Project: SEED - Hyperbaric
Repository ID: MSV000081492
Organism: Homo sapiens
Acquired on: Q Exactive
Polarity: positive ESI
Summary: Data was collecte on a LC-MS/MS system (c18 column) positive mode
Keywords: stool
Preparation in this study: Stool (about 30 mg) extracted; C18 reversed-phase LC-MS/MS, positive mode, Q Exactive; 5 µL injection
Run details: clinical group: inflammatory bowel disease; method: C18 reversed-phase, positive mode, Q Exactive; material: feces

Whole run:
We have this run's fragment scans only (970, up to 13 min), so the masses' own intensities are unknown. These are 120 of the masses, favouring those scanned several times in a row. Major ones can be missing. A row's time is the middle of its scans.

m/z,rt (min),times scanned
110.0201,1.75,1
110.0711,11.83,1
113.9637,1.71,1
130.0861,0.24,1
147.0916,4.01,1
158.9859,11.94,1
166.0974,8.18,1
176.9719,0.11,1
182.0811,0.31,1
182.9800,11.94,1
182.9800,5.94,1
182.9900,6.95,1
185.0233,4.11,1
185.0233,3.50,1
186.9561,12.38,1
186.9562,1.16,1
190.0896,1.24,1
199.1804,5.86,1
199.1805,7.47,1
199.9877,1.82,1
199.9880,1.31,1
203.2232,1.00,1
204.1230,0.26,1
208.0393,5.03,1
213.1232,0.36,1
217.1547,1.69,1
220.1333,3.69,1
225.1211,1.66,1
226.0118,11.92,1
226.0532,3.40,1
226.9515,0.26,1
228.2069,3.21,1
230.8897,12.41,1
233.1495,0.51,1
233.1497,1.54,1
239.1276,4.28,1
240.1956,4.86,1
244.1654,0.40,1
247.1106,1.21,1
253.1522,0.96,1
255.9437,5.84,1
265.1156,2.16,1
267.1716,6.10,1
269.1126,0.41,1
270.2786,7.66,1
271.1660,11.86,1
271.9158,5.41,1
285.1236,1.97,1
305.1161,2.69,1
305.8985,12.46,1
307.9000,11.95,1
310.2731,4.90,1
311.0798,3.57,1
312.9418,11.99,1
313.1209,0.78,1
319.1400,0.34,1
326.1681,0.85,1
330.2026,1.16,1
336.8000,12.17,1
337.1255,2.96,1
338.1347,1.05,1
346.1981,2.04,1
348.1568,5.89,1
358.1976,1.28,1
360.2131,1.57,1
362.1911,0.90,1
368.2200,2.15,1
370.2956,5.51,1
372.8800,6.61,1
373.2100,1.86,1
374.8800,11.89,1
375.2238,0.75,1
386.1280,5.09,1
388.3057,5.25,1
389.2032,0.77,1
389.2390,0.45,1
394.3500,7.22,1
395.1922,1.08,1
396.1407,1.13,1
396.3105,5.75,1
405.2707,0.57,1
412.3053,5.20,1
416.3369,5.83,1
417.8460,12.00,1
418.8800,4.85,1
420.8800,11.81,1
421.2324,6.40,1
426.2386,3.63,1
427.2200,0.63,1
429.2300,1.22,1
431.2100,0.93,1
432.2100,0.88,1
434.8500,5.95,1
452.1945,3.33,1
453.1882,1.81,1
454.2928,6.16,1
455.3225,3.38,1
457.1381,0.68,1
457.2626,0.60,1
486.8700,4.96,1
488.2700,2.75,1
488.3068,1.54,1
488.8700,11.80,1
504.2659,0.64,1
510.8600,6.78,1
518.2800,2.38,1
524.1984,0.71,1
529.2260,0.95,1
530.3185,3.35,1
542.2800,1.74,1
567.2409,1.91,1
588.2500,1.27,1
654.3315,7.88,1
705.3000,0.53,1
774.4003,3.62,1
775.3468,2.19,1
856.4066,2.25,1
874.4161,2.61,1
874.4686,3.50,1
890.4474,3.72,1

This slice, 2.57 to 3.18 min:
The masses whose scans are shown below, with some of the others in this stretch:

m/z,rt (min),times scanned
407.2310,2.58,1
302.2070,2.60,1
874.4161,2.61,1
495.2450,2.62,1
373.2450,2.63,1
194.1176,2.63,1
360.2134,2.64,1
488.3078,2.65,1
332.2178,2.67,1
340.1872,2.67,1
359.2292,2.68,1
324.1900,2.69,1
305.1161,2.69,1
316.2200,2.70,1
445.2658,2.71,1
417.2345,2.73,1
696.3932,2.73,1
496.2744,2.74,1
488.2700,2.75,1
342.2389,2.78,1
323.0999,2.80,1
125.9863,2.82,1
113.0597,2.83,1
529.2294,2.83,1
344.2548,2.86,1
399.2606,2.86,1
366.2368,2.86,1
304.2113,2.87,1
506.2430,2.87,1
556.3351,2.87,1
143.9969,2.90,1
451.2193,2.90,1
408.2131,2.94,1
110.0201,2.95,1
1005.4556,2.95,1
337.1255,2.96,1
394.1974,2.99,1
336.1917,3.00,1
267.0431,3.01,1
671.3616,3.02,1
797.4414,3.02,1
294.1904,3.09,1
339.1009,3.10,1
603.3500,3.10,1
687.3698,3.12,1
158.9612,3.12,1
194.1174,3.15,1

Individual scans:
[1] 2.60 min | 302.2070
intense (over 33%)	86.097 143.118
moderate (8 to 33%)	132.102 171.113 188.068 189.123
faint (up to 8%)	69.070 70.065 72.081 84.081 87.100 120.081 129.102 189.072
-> Likely formula C14H27N3O4 ([M+H]+, ion C14H28N3O4+). Confidence 1.00.
Annotated peaks: 70.065 C4H8N+; 84.081 C5H10N+; 86.097 C5H12N+; 129.102 C6H13N2O+; 132.102 C6H14NO2+; 143.118 C7H15N2O+; 171.113 C8H15N2O2+; 189.123 C8H17N2O3+

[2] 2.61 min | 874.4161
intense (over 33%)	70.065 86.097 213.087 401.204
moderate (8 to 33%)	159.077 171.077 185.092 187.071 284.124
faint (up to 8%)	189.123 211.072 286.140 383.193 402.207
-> Likely formula C36H59N9O16 ([M+H]+, ion C36H60N9O16+). Confidence 0.72.
Annotated peaks: 70.065 C4H8N+; 86.097 C5H12N+; 159.077 C6H11N2O3+; 171.077 C7H11N2O3+; 185.092 C8H13N2O3+; 187.071 C7H11N2O4+; 189.123 C8H17N2O3+; 211.072 C9H11N2O4+; 213.087 C9H13N2O4+; 284.124 C12H18N3O5+; 286.140 C12H20N3O5+

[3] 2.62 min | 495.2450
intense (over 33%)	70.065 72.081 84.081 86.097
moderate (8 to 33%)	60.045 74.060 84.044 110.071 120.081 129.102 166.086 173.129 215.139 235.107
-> Ion formula probably C23H35N4O8+. Confidence 0.56.
Annotated peaks: 60.045 C2H6NO+; 70.065 C4H8N+; 72.081 C4H10N+; 74.060 C3H8NO+; 84.044 C4H6NO+; 84.081 C5H10N+; 86.097 C5H12N+; 110.071 C5H8N3+; 120.081 C8H10N+; 129.102 C6H13N2O+; 166.086 C9H12NO2+; 173.129 C8H17N2O2+; 215.139 C10H19N2O3+; 235.107 C12H15N2O3+

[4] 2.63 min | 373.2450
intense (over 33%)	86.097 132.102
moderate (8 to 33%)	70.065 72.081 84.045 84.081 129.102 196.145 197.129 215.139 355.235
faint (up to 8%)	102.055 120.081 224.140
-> Likely formula C17H32N4O5 ([M+H]+, ion C17H33N4O5+). Confidence 0.95.
Possible structures for C17H32N4O5 [M+H]+ (probability): Gln-Ile-Leu, CCC(C)C(NC(=O)C(N)CCC(N)=O)C(=O)NC(CC(C)C)C(=O)O, p=8%; Gln-Leu-Ile, CCC(C)C(NC(=O)C(CC(C)C)NC(=O)C(N)CCC(N)=O)C(=O)O, p=5%; Gln-Leu-Leu, CC(C)CC(NC(=O)C(CC(C)C)NC(=O)C(N)CCC(N)=O)C(=O)O, p=5%; none of these, p=82%
Annotated peaks: 70.065 C4H8N+; 72.081 C4H10N+; 84.045 C4H6NO+; 84.081 C5H10N+; 86.097 C5H12N+; 102.055 C4H8NO2+; 120.081 C8H10N+; 129.102 C6H13N2O+; 132.102 C6H14NO2+; 196.145 C10H18N3O+; 197.129 C10H17N2O2+; 215.139 C10H19N2O3+; 355.235 C17H31N4O4+ (H2O lost)

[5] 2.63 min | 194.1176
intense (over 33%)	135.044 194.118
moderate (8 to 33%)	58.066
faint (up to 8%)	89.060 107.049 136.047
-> [M]+ of C11H16NO2; best candidate, uncertain: (4-carboxyphenyl)methyl-trimethylazanium, C[N+](C)(C)Cc1ccc(C(=O)O)cc1. Confidence 0.58.
Possible structures for C11H16NO2 [M]+ (probability): (4-carboxyphenyl)methyl-trimethylazanium, C[N+](C)(C)Cc1ccc(C(=O)O)cc1, p=58%; (3-carboxyphenyl)methyl-trimethylazanium, C[N+](C)(C)Cc1cccc(C(=O)O)c1, p=6%; none of these, p=36%
Annotated peaks: 58.066 C3H8N+; 107.049 C7H7O+ (C4H9NO lost); 135.044 C8H7O2+ (C3H9N lost); 194.118 C11H16NO2+ (precursor)

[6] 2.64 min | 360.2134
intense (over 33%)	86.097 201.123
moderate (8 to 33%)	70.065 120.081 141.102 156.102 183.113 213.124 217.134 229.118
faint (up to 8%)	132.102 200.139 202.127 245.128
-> Tentatively Asp-Ile-Ile, CCC(C)C(NC(=O)C(NC(=O)C(N)CC(=O)O)C(C)CC)C(=O)O or a related isomer (C16H29N3O6, [M+H]+). Confidence 0.51.
Annotated peaks: 70.065 C4H8N+; 86.097 C5H12N+; 120.081 C8H10N+; 132.102 C6H14NO2+; 141.102 C7H13N2O+; 156.102 C8H14NO2+; 183.113 C9H15N2O2+; 200.139 C9H18N3O2+; 201.123 C9H17N2O3+; 213.124 C10H17N2O3+; 217.134 C13H17N2O+; 229.118 C10H17N2O4+; 245.128 C14H17N2O2+

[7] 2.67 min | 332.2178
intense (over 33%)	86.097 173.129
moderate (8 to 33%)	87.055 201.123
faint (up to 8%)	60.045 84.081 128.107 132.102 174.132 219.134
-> Likely formula C15H29N3O5 ([M+H]+, ion C15H30N3O5+). Confidence 0.99.
Possible structures for C15H29N3O5 [M+H]+ (probability): Ser-Ile-Ile, CCC(C)C(NC(=O)C(NC(=O)C(N)CO)C(C)CC)C(=O)O, p=16%; Ser-Ile-Leu, CCC(C)C(NC(=O)C(N)CO)C(=O)NC(CC(C)C)C(=O)O, p=10%; Ser-Leu-Leu, CC(C)CC(NC(=O)C(CC(C)C)NC(=O)C(N)CO)C(=O)O, p=4%; Ser-Leu-Ile, CCC(C)C(NC(=O)C(CC(C)C)NC(=O)C(N)CO)C(=O)O, p=4%; none of these, p=66%
Annotated peaks: 60.045 C2H6NO+; 86.097 C5H12N+; 87.055 C3H7N2O+; 128.107 C7H14NO+; 132.102 C6H14NO2+; 173.129 C8H17N2O2+; 201.123 C9H17N2O3+

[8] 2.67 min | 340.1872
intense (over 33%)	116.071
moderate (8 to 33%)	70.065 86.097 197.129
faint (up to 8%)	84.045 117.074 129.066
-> Tentatively CCC(C)C(NC(=O)C1CCC(=O)N1)C(=O)N1CCCC1C(=O)O or a related isomer (C16H25N3O5, [M+H]+). Confidence 0.60.
Annotated peaks: 70.065 C4H8N+; 84.045 C4H6NO+; 86.097 C5H12N+; 116.071 C5H10NO2+; 129.066 C5H9N2O2+; 197.129 C10H17N2O2+

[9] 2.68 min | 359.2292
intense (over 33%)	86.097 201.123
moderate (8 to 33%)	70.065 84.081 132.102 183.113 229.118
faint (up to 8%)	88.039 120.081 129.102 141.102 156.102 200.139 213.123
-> Tentatively Asn-Ile-Leu, CCC(C)C(NC(=O)C(N)CC(N)=O)C(=O)NC(CC(C)C)C(=O)O or a related isomer (C16H30N4O5, [M+H]+). Confidence 0.52. Class: Polypeptides.
Annotated peaks: 70.065 C4H8N+; 84.081 C5H10N+; 86.097 C5H12N+; 129.102 C6H13N2O+; 132.102 C6H14NO2+; 141.102 C7H13N2O+; 156.102 C8H14NO2+; 183.113 C9H15N2O2+; 200.139 C9H18N3O2+; 201.123 C9H17N2O3+; 213.123 C10H17N2O3+; 229.118 C10H17N2O4+

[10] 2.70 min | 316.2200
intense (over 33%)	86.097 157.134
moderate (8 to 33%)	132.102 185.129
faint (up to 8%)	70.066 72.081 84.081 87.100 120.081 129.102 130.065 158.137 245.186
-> Small ions: 132.102 C6H14NO2+, 86.097 C5H12N+, 70.066 C4H8N+. Commonly read as 86.097 (leucine or isoleucine immonium), though other structures fit.

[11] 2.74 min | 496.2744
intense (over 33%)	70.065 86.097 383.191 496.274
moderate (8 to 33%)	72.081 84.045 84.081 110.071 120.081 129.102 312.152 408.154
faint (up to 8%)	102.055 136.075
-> Small ions: 136.075 C8H10NO+, 129.102 C6H13N2O+, 120.081 C8H10N+, 110.071 C5H8N3+, 102.055 C4H8NO2+, 86.097 C5H12N+, 84.081 C5H10N+, 84.045 C4H6NO+, 72.081 C4H10N+, 70.065 C4H8N+. Commonly read as 120.081 (phenylalanine immonium), 110.071 (histidine immonium), 86.097 (leucine or isoleucine immonium), though other structures fit.

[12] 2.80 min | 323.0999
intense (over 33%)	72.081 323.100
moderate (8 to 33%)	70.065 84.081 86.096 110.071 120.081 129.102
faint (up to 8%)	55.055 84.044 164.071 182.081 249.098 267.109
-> Likely formula C16H16N2O4 ([M+Na]+, ion C16H16N2NaO4+). This ion alone may not settle the call. Confidence 0.70.
Annotated peaks: 55.055 C4H7+; 70.065 C4H8N+; 72.081 C4H10N+; 84.044 C4H6NO+; 84.081 C5H10N+; 120.081 C8H10N+; 164.071 C9H10NO2+; 182.081 C9H12NO3+; 323.100 C16H16N2NaO4+ (precursor)

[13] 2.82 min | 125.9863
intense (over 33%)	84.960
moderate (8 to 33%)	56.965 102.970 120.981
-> Reads as calcium adduct ion (CaC3H4NO2+). Confidence 0.65.

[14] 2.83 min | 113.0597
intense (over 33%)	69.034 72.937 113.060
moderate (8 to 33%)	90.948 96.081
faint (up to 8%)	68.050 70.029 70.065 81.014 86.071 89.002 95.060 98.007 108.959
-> [M+H-H2O]+ of C6H10O3; best candidate, uncertain: (Hydroxyethyl)methacrylate, C=C(C)C(=O)OCCO.

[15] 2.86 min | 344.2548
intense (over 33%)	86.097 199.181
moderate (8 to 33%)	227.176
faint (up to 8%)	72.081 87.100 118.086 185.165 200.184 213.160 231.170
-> Likely formula C17H33N3O4 ([M+H]+, ion C17H34N3O4+). Confidence 0.99.
Possible structures for C17H33N3O4 [M+H]+ (probability): Ile-Ile-Val, CCC(C)C(N)C(=O)NC(C(=O)NC(C(=O)O)C(C)C)C(C)CC, p=18%; Leu-Ile-Val, CCC(C)C(NC(=O)C(N)CC(C)C)C(=O)NC(C(=O)O)C(C)C, p=7%; Ile-Leu-Val, CCC(C)C(N)C(=O)NC(CC(C)C)C(=O)NC(C(=O)O)C(C)C, p=7%; Leu-Leu-Val, CC(C)CC(N)C(=O)NC(CC(C)C)C(=O)NC(C(=O)O)C(C)C, p=5%; none of these, p=63%
Annotated peaks: 72.081 C4H10N+; 86.097 C5H12N+; 185.165 C10H21N2O+; 199.181 C11H23N2O+; 227.176 C12H23N2O2+; 231.170 C11H23N2O3+

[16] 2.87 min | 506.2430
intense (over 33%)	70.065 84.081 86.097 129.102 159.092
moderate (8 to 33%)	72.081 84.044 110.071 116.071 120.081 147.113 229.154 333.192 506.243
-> Small ions: 159.092 C10H11N2+, 147.113 C6H15N2O2+, 129.102 C6H13N2O+, 120.081 C8H10N+, 116.071 C5H10NO2+, 110.071 C5H8N3+, 86.097 C5H12N+, 84.081 C5H10N+, 84.044 C4H6NO+, 72.081 C4H10N+, 70.065 C4H8N+. Commonly read as 159.092 (tryptophan immonium), 120.081 (phenylalanine immonium), 86.097 (leucine or isoleucine immonium), though other structures fit. Ranked ion formulas (unconfirmed): C32H32N3O3+, score 0.26; C24H36N5O5S+, score 0.20.

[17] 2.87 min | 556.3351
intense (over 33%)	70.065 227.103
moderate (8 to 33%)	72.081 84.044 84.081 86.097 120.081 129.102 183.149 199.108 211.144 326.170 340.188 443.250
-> Small ions: 129.102 C6H13N2O+, 120.081 C8H10N+, 86.097 C5H12N+, 84.081 C5H10N+, 84.044 C4H6NO+, 72.081 C4H10N+, 70.065 C4H8N+. Commonly read as 86.097 (leucine or isoleucine immonium), 84.081 (lysine or pipecolate immonium), 70.065 (proline immonium), though other structures fit.

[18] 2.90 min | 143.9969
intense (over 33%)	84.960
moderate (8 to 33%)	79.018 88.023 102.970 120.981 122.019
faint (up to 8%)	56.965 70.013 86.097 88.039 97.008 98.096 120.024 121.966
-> Small ions: 79.018 C5H3O+.

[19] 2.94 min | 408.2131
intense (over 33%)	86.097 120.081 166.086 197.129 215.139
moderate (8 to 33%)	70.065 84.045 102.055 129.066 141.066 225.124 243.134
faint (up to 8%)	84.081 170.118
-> Tentatively Glu-Ile-Phe, CCC(C)C(NC(=O)C(N)CCC(=O)O)C(=O)NC(Cc1ccccc1)C(=O)O or a related isomer (C20H29N3O6, [M+H]+). Confidence 0.53. Class: Polypeptides.
Annotated peaks: 70.065 C4H8N+; 84.045 C4H6NO+; 84.081 C5H10N+; 86.097 C5H12N+; 102.055 C4H8NO2+; 120.081 C8H10N+; 129.066 C5H9N2O2+; 141.066 C6H9N2O2+; 166.086 C9H12NO2+; 170.118 C9H16NO2+; 197.129 C10H17N2O2+; 215.139 C10H19N2O3+; 225.124 C11H17N2O3+; 243.134 C11H19N2O4+

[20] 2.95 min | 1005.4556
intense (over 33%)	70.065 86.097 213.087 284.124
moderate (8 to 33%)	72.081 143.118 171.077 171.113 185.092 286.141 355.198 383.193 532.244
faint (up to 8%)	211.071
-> Small ions: 171.113 C8H15N2O2+, 171.077 C7H11N2O3+, 143.118 C7H15N2O+, 86.097 C5H12N+, 72.081 C4H10N+, 70.065 C4H8N+. Commonly read as 86.097 (leucine or isoleucine immonium), 70.065 (proline immonium), though other structures fit.

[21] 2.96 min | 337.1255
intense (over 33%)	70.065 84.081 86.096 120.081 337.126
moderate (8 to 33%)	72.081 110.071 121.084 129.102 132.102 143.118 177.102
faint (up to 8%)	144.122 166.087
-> Small ions: 143.118 C7H15N2O+, 132.102 C6H14NO2+, 129.102 C6H13N2O+, 120.081 C8H10N+, 110.071 C5H8N3+, 86.096 C5H12N+, 84.081 C5H10N+, 72.081 C4H10N+, 70.065 C4H8N+. Commonly read as 120.081 (phenylalanine immonium), 110.071 (histidine immonium), 86.096 (leucine or isoleucine immonium), though other structures fit. Ranked ion formulas (unconfirmed): C13H17N6O5+, score 0.38.

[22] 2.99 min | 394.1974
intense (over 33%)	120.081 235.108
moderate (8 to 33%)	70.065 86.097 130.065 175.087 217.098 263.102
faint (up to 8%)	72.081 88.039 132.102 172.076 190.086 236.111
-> Likely formula C19H27N3O6 ([M+H]+, ion C19H28N3O6+). Confidence 0.99. Class: Polypeptides.
Annotated peaks: 70.065 C4H8N+; 72.081 C4H10N+; 86.097 C5H12N+; 120.081 C8H10N+; 130.065 C9H8N+; 132.102 C6H14NO2+; 172.076 C11H10NO+; 175.087 C10H11N2O+; 190.086 C11H12NO2+; 217.098 C12H13N2O2+; 235.108 C12H15N2O3+; 263.102 C13H15N2O4+

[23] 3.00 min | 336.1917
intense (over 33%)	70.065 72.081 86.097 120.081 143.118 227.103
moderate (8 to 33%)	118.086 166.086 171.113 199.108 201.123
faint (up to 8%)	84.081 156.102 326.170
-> Tentatively Ala-Val-Phe, CC(N)C(=O)NC(C(=O)NC(Cc1ccccc1)C(=O)O)C(C)C or a related isomer (C17H25N3O4, [M+H]+). Confidence 0.52.
Possible structures for C17H25N3O4 [M+H]+ (probability): Ala-Val-Phe, CC(N)C(=O)NC(C(=O)NC(Cc1ccccc1)C(=O)O)C(C)C, p=25%; Val-Ala-Phe, CC(NC(=O)C(N)C(C)C)C(=O)NC(Cc1ccccc1)C(=O)O, p=7%; none of these, p=68%
Annotated peaks: 70.065 C4H8N+; 72.081 C4H10N+; 84.081 C5H10N+; 86.097 C5H12N+; 118.086 C5H12NO2+; 120.081 C8H10N+; 143.118 C7H15N2O+; 156.102 C8H14NO2+; 166.086 C9H12NO2+; 171.113 C8H15N2O2+; 199.108 C9H15N2O3+; 201.123 C9H17N2O3+; 227.103 C10H15N2O4+

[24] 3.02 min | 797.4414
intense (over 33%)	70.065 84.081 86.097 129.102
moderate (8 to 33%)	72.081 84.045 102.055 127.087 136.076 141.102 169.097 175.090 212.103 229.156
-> Small ions: 169.097 C8H13N2O2+, 141.102 C7H13N2O+, 136.076 C8H10NO+, 129.102 C6H13N2O+, 127.087 C6H11N2O+, 102.055 C4H8NO2+, 86.097 C5H12N+, 84.081 C5H10N+, 84.045 C4H6NO+, 72.081 C4H10N+, 70.065 C4H8N+. Commonly read as 136.076 (tyrosine immonium), 86.097 (leucine or isoleucine immonium), 84.081 (lysine or pipecolate immonium), though other structures fit.

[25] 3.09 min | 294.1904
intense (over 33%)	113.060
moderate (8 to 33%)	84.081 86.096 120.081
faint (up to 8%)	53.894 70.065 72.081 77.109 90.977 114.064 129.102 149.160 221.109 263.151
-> Small ions: 129.102 C6H13N2O+, 120.081 C8H10N+, 86.096 C5H12N+, 84.081 C5H10N+, 70.065 C4H8N+. Commonly read as 86.096 (leucine or isoleucine immonium), though other structures fit. Ranked ion formulas (unconfirmed): C13H28NO6+, score 0.48.

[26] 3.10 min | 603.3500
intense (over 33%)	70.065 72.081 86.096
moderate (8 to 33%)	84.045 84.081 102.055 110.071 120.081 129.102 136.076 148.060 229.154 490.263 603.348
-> Small ions: 148.060 C5H10NO4+, 136.076 C8H10NO+, 129.102 C6H13N2O+, 120.081 C8H10N+, 110.071 C5H8N3+, 102.055 C4H8NO2+, 86.096 C5H12N+, 84.081 C5H10N+, 84.045 C4H6NO+, 72.081 C4H10N+, 70.065 C4H8N+. Commonly read as 86.096 (leucine or isoleucine immonium), 84.081 (lysine or pipecolate immonium), 70.065 (proline immonium), though other structures fit. Ranked ion formulas (unconfirmed): C30H47N6O7+, score 0.26.

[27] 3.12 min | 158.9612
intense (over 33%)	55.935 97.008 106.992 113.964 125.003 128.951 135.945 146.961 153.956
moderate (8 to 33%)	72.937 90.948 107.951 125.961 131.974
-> Reads as inorganic or metal-containing ion. Confidence 0.80.

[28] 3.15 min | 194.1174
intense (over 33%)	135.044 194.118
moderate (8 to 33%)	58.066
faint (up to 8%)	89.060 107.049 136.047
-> [M]+ of C11H16NO2; best candidate, uncertain: (4-carboxyphenyl)methyl-trimethylazanium, C[N+](C)(C)Cc1ccc(C(=O)O)cc1. Confidence 0.58.
Possible structures for C11H16NO2 [M]+ (probability): (4-carboxyphenyl)methyl-trimethylazanium, C[N+](C)(C)Cc1ccc(C(=O)O)cc1, p=58%; (3-carboxyphenyl)methyl-trimethylazanium, C[N+](C)(C)Cc1cccc(C(=O)O)c1, p=6%; none of these, p=36%
Annotated peaks: 58.066 C3H8N+; 107.049 C7H7O+ (C4H9NO lost); 135.044 C8H7O2+ (C3H9N lost); 194.118 C11H16NO2+ (precursor)

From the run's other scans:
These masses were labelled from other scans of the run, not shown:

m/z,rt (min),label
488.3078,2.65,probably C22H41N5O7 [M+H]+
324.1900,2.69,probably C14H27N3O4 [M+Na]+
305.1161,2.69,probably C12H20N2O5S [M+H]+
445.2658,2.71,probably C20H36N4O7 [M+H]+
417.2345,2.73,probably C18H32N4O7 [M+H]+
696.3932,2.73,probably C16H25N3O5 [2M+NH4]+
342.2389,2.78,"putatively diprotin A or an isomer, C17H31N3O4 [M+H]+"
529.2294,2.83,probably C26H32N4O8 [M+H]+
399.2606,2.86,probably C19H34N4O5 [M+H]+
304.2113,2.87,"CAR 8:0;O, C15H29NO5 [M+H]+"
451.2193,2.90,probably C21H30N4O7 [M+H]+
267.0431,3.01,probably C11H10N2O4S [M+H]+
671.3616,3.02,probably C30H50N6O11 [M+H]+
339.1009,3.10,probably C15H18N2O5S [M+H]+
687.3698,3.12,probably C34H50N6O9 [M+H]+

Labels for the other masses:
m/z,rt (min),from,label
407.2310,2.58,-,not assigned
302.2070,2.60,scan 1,probably C14H27N3O4 [M+H]+
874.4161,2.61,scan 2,probably C36H59N9O16 [M+H]+
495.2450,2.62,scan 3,tentatively C23H35N4O8+
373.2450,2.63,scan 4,probably C17H32N4O5 [M+H]+
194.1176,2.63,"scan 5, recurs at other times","tentatively (4-carboxyphenyl)methyl-trimethylazanium, C11H16NO2 [M]+, usually a lab contaminant (perhaps background, or a peak's tail)"
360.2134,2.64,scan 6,"tentatively Asp-Ile-Ile or an isomer, C16H29N3O6 [M+H]+"
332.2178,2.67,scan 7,probably C15H29N3O5 [M+H]+
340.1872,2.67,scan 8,"tentatively CCC(C)C(NC(=O)C1CCC(=O)N1)C(=O)N1CCCC1C(=O)O or an isomer, C16H25N3O5 [M+H]+"
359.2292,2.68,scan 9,"tentatively Asn-Ile-Leu or an isomer, C16H30N4O5 [M+H]+"
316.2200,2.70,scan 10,not assigned
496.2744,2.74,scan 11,not assigned
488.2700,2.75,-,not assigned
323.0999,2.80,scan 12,probably C16H16N2O4 [M+Na]+
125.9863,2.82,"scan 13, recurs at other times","probably a calcium adduct ion (perhaps background, or a peak's tail)"
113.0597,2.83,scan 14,"tentatively (Hydroxyethyl)methacrylate, C6H10O3 [M+H-H2O]+, usually a lab contaminant"
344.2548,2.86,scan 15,probably C17H33N3O4 [M+H]+
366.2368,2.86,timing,probably [M+Na]+ of the molecule that gives 344.2548 (C17H33N3O4)
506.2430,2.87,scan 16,not assigned
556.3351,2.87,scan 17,not assigned
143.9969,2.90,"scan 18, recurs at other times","not assigned (perhaps background, or a peak's tail)"
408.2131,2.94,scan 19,"tentatively Glu-Ile-Phe or an isomer, C20H29N3O6 [M+H]+"
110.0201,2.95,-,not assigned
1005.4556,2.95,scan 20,not assigned
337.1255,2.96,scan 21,not assigned
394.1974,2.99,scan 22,probably C19H27N3O6 [M+H]+
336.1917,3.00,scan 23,"tentatively Ala-Val-Phe or an isomer, C17H25N3O4 [M+H]+"
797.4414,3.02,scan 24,not assigned
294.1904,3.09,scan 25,not assigned
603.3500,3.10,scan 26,not assigned
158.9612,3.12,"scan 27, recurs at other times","probably an inorganic or metal-containing ion (perhaps background, or a peak's tail)"
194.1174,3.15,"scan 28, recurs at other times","tentatively (4-carboxyphenyl)methyl-trimethylazanium, C11H16NO2 [M]+, usually a lab contaminant (perhaps background, or a peak's tail)"

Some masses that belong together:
- At 2.86 min, 2 masses probably come from one molecule, C17H33N3O4: 344.2548 [M+H]+ and 366.2368 [M+Na]+.